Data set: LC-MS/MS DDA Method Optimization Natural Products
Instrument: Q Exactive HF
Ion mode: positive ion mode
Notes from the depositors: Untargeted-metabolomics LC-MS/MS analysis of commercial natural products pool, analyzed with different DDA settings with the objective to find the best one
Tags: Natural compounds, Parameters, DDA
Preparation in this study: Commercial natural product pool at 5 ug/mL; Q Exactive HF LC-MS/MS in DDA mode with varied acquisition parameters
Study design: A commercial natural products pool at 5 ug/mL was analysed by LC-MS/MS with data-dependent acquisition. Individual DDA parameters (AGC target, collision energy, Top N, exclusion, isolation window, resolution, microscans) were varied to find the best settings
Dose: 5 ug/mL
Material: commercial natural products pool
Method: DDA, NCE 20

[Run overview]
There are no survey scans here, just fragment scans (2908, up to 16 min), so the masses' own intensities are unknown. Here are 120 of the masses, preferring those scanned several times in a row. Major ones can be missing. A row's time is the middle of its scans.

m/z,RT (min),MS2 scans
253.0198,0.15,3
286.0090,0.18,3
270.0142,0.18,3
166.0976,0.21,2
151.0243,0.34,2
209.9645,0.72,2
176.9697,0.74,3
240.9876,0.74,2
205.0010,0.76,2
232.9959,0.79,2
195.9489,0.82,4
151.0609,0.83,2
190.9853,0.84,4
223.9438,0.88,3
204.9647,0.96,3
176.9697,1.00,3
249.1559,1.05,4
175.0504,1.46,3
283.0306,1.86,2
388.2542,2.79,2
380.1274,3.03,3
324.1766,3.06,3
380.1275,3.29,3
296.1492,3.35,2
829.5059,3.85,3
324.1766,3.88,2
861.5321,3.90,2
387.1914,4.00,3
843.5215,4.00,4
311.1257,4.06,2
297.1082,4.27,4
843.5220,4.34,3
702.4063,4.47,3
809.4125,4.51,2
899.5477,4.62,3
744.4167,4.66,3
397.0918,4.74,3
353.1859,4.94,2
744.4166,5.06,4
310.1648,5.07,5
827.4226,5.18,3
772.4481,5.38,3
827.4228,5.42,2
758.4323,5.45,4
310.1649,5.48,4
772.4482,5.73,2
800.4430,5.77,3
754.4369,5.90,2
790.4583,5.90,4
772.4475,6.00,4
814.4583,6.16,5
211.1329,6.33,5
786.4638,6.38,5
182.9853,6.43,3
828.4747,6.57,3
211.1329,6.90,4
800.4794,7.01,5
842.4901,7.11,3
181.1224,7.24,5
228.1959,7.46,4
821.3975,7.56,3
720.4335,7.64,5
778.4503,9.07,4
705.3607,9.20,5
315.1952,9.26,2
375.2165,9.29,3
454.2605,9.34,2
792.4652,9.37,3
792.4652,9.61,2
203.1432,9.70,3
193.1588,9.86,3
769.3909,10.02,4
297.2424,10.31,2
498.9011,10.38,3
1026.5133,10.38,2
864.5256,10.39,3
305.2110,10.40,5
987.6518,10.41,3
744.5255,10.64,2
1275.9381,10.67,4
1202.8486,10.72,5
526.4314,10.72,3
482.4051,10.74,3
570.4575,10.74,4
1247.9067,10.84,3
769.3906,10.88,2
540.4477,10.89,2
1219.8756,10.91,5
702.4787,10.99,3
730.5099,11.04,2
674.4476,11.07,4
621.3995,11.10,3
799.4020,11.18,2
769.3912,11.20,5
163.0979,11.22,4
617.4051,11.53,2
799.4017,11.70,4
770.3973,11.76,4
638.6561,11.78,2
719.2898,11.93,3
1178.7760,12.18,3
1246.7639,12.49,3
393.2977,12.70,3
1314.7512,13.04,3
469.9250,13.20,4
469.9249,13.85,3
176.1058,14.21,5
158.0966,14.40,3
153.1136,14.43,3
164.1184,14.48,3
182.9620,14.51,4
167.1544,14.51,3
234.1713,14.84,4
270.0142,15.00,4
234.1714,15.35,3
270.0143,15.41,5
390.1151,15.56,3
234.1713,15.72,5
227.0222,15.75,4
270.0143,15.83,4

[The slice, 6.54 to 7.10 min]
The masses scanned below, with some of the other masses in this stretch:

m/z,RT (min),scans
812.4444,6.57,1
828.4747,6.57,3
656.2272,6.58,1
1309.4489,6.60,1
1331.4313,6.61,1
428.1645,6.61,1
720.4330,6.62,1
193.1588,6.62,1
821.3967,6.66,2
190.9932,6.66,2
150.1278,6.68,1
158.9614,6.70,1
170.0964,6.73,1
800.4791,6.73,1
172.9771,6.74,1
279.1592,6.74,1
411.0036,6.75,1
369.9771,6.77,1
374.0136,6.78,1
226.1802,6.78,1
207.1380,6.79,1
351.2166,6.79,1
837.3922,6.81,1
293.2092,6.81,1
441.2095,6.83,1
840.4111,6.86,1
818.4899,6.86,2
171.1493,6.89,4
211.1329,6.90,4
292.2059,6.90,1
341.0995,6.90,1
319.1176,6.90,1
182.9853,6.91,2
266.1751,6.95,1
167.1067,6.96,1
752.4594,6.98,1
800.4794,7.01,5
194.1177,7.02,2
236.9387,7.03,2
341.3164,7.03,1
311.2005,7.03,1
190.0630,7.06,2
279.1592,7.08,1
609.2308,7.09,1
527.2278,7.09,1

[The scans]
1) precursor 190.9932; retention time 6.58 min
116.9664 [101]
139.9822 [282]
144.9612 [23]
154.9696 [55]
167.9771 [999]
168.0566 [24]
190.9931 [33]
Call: Likely inorganic or metal-containing ion. Confidence 0.80.

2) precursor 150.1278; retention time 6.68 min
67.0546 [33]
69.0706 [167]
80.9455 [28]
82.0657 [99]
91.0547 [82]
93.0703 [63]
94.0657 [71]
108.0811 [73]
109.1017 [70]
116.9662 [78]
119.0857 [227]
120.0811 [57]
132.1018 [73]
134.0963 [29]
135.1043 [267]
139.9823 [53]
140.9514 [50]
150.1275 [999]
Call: Composition C10H16N+; not identified further. Confidence 1.00.

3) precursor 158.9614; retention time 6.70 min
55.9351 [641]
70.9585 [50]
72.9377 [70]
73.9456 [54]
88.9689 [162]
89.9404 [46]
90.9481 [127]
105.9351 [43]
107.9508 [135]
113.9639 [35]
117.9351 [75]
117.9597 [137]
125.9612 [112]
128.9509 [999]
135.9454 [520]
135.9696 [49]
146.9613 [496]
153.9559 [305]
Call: Likely salt cluster ion. Confidence 0.80.

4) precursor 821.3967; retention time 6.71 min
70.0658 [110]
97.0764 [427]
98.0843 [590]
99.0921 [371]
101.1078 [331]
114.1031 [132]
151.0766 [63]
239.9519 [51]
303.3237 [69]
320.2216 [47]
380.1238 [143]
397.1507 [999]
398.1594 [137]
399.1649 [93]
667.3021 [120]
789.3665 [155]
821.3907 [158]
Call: Likely formula C43H56N4O12 ([M+H]+, ion C43H57N4O12+). Confidence 0.97.

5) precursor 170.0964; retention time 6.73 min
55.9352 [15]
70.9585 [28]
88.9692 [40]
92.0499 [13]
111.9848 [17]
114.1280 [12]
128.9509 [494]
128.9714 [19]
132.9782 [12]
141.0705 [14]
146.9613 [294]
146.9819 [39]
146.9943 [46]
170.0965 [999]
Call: Ion formula probably C12H12N+.

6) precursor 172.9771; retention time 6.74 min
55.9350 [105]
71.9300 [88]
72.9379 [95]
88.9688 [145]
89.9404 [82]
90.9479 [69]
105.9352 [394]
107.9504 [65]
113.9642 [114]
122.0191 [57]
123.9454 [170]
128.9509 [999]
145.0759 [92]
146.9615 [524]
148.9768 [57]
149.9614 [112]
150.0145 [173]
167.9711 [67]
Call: Likely inorganic or metal-containing ion. Confidence 0.80.

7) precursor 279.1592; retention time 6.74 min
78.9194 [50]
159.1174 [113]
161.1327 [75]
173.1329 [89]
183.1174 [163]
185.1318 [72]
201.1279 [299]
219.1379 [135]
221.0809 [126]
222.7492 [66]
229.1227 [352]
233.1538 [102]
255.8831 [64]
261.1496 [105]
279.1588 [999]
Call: Likely formula C16H22O4 ([M+H]+, ion C16H23O4+). Confidence 0.86.

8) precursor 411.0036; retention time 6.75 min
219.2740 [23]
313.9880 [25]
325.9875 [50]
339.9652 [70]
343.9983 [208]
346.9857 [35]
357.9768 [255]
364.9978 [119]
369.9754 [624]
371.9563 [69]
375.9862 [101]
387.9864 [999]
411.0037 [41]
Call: Likely inorganic or metal-containing ion. Confidence 0.80.

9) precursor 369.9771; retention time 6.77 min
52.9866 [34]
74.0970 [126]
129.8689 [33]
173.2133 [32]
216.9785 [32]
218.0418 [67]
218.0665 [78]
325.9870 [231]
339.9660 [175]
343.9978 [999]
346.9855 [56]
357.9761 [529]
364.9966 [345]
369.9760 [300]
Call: Likely iron adduct ion: FeC16H10O7+. Confidence 0.57.

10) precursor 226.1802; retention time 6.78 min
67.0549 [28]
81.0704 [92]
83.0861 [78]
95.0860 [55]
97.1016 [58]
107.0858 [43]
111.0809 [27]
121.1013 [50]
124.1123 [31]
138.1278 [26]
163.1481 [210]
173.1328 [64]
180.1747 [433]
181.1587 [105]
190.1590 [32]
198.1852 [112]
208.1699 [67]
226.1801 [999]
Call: Composition C13H24NO2+; not identified further. Confidence 1.00.

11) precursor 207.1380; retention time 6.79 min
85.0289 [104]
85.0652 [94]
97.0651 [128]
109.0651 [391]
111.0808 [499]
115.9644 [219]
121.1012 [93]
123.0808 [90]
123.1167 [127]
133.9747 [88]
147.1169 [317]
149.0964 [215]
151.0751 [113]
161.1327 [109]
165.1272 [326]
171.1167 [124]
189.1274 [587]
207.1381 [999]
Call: Composition C13H19O2+; not identified further. Confidence 1.00.

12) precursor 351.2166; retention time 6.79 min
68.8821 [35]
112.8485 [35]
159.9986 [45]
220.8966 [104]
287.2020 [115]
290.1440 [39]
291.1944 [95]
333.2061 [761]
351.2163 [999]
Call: Composition C20H31O5+; not identified further. Confidence 0.99.

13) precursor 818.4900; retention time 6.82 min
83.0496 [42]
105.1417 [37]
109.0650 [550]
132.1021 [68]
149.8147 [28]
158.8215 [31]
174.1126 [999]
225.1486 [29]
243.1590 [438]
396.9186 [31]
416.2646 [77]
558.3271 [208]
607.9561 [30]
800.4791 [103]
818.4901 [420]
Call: Likely formula C41H71NO15 ([M+H]+, ion C41H72NO15+). Confidence 0.96.

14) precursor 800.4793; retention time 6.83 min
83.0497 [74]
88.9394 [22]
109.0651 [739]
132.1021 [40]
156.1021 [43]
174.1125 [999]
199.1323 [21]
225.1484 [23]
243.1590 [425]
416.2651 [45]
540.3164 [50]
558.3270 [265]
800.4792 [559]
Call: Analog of Turimycin H-5 (COC1C(O)CC(=O)OC(C)CC=CC=CC(O)C(C)CC(CC=O)C1OC1OC(C)C(OC2CC(C)(O)C(OC(=O)CC(C)C)C(C)O2)C(N(C)C)C1O); mass difference +14.0157, +CH2. Formula C41H69NO14, [M+H]+. Reads as one more CH2 (methylated form or homolog).

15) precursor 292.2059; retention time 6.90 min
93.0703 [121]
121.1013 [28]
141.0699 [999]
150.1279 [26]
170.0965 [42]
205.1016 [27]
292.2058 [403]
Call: C21H25N, seen as [M+H]+. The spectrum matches Terbinafine, CN(CC=CC#CC(C)(C)C)Cc1cccc2ccccc12 (MSI level 2).

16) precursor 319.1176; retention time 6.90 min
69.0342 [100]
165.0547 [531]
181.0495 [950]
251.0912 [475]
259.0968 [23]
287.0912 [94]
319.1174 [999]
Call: Level 2: Dechlorogriseofulvin | C17H18O6 | [M+H]+ | COC1=CC(=O)CC(C)C12Oc1cc(OC)cc(OC)c1C2=O

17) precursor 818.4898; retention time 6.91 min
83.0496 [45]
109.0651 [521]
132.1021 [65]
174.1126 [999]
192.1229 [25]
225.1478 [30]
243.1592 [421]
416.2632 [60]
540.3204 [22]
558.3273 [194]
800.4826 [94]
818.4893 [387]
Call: Likely formula C41H71NO15 ([M+H]+, ion C41H72NO15+). Confidence 0.96.

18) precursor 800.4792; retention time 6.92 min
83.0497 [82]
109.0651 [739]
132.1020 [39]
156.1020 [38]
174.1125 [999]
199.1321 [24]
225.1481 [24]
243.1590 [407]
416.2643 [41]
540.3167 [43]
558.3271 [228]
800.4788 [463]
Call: Level 3: related to the [M+H]+ ion of Turimycin H-5, COC1C(O)CC(=O)OC(C)CC=CC=CC(O)C(C)CC(CC=O)C1OC1OC(C)C(OC2CC(C)(O)C(OC(=O)CC(C)C)C(C)O2)C(N(C)C)C1O, with +CH2 (+14.0157 Da). Likely C41H69NO14, observed as [M+H]+. Likely change: one more CH2 (methylated form or homolog).

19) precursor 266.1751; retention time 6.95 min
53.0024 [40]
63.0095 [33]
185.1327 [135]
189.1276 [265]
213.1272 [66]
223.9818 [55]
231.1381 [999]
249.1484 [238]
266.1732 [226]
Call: Composition C15H24NO3+; not identified further. Confidence 1.00.

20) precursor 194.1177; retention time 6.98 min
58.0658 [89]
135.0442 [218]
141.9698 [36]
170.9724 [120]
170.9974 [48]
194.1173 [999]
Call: Likely formula C11H15NO2 ([M+H]+, ion C11H16NO2+). Confidence 0.92.
Possible structures for C11H15NO2 [M+H]+ (probability):
- 1,3-Benzodioxolylbutanamine, CCC(N)Cc1ccc2c(c1)OCO2: 0.28
- CNC(C)Cc1cccc(C(=O)O)c1 (in silico): 0.04
- 3-[[ethyl(methyl)amino]methyl]benzoic acid, CCN(C)Cc1cccc(C(=O)O)c1: 0.03
- something else: 0.65

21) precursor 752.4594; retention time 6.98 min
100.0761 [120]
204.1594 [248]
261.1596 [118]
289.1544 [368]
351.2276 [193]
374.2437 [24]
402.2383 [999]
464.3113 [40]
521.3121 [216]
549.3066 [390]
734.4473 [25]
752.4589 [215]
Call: [M+H]+ of C41H61N5O8; a weak lead is CC(C)CC(NC(=O)C(Cc1ccccc1)NC(=O)C(CC(C)(C)C)NC(=O)C(CCc1ccccc1)NC(=O)CN1CCOCC1)C(=O)C(C)(O)CO or something close to it. A better scan would help confirm this. Confidence 0.52.

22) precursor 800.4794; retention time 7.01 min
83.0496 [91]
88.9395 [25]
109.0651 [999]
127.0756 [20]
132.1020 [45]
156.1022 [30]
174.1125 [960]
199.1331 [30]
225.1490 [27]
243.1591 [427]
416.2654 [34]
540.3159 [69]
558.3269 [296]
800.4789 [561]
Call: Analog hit: Turimycin H-5 | COC1C(O)CC(=O)OC(C)CC=CC=CC(O)C(C)CC(CC=O)C1OC1OC(C)C(OC2CC(C)(O)C(OC(=O)CC(C)C)C(C)O2)C(N(C)C)C1O | [M+H]+ | delta +14.0157 | +CH2. Formula C41H69NO14, [M+H]+. Most simply one more CH2 (methylated form or homolog), position undetermined.

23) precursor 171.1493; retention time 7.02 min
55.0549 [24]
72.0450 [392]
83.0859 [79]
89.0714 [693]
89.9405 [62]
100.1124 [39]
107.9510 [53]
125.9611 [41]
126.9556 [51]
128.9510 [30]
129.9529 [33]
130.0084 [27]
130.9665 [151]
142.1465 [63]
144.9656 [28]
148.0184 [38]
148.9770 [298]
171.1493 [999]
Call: Tentatively 3-Cyclohexyl-1,1-dimethylurea, CN(C)C(=O)NC1CCCCC1 (C9H18N2O, [M+H]+). Confidence 0.58.
Possible structures for C9H18N2O [M+H]+ (probability):
- 3-Cyclohexyl-1,1-dimethylurea, CN(C)C(=O)NC1CCCCC1: 0.58
- something else: 0.42

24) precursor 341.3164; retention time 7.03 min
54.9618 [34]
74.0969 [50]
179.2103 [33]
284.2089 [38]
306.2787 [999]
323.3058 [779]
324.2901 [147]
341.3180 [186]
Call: Composition C20H41N2O2+; not identified further. Confidence 1.00.

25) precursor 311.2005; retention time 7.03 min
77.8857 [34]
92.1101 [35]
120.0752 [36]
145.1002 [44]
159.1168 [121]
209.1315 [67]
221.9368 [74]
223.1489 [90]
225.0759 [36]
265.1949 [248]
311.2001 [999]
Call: Composition C21H27O2+; not identified further. Confidence 0.95.
Possible structures for C21H26O2 [M+H]+ (probability):
- Cc1ccc(C2OC(=O)C3C=C4C(C)(C)CCCC4(C)C32)cc1: 0.12
- Cc1ccccc1C1OC(=O)C2C=C3C(C)(C)CCCC3(C)C21: 0.04
- something else: 0.84

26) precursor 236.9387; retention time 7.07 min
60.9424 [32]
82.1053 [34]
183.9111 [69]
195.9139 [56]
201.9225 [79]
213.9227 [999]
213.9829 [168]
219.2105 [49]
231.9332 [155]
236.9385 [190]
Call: Likely inorganic or metal-containing ion. Confidence 0.80.

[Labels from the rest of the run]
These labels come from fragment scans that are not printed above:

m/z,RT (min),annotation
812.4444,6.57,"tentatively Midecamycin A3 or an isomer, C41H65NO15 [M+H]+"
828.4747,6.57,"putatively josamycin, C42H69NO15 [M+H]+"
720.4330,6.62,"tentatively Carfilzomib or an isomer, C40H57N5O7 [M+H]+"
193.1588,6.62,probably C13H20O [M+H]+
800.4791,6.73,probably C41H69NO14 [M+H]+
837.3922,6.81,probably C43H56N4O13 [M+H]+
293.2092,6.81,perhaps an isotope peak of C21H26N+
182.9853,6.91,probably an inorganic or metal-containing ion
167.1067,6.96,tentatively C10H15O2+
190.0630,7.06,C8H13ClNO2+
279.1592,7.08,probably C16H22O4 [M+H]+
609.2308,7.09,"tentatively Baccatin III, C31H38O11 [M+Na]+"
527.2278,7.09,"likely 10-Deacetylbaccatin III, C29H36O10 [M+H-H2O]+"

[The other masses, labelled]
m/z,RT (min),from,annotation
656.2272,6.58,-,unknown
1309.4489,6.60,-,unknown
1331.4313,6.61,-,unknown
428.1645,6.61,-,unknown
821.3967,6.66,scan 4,probably C43H56N4O12 [M+H]+
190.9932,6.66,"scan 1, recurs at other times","probably an inorganic or metal-containing ion (perhaps background, or a peak's tail)"
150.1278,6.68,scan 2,C10H16N+
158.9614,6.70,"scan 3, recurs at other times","probably a salt cluster ion (perhaps background, or a peak's tail)"
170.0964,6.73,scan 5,tentatively C12H12N+
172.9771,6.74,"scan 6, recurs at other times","probably an inorganic or metal-containing ion (perhaps background, or a peak's tail)"
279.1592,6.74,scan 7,probably C16H22O4 [M+H]+
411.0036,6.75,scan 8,probably an inorganic or metal-containing ion
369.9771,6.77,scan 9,probably an iron adduct ion
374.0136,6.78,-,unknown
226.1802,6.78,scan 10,C13H24NO2+
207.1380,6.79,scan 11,C13H19O2+
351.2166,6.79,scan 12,C20H31O5+
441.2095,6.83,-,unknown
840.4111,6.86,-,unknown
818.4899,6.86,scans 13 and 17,probably C41H71NO15 [M+H]+
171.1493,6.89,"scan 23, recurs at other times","tentatively 3-Cyclohexyl-1,1-dimethylurea, C9H18N2O [M+H]+ (perhaps background, or a peak's tail)"
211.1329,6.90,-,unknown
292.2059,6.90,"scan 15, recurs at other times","putatively Terbinafine, C21H25N [M+H]+ (perhaps background, or a peak's tail)"
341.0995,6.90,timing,probably [M+Na]+ of the molecule that gives 319.1176 (putatively Dechlorogriseofulvin)
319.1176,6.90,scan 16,"putatively Dechlorogriseofulvin, C17H18O6 [M+H]+"
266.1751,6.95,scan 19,C15H24NO3+
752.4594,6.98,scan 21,"tentatively CC(C)CC(NC(=O)C(Cc1ccccc1)NC(=O)C(CC(C)(C)C)NC(=O)C(CCc1ccccc1)NC(=O)CN1CCOCC1)C(=O)C(C)(O)CO or an isomer, C41H61N5O8 [M+H]+"
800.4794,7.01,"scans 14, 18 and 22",probably C41H69NO14 [M+H]+
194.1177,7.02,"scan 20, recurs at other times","probably C11H15NO2 [M+H]+ (perhaps background, or a peak's tail)"
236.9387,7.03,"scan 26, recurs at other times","probably an inorganic or metal-containing ion (perhaps background, or a peak's tail)"
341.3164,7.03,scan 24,C20H41N2O2+
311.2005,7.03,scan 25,C21H27O2+

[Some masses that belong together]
- At 6.90 min, 2 masses probably come from one molecule, putatively Dechlorogriseofulvin (C17H18O6): 319.1176 [M+H]+ and 341.0995 [M+Na]+.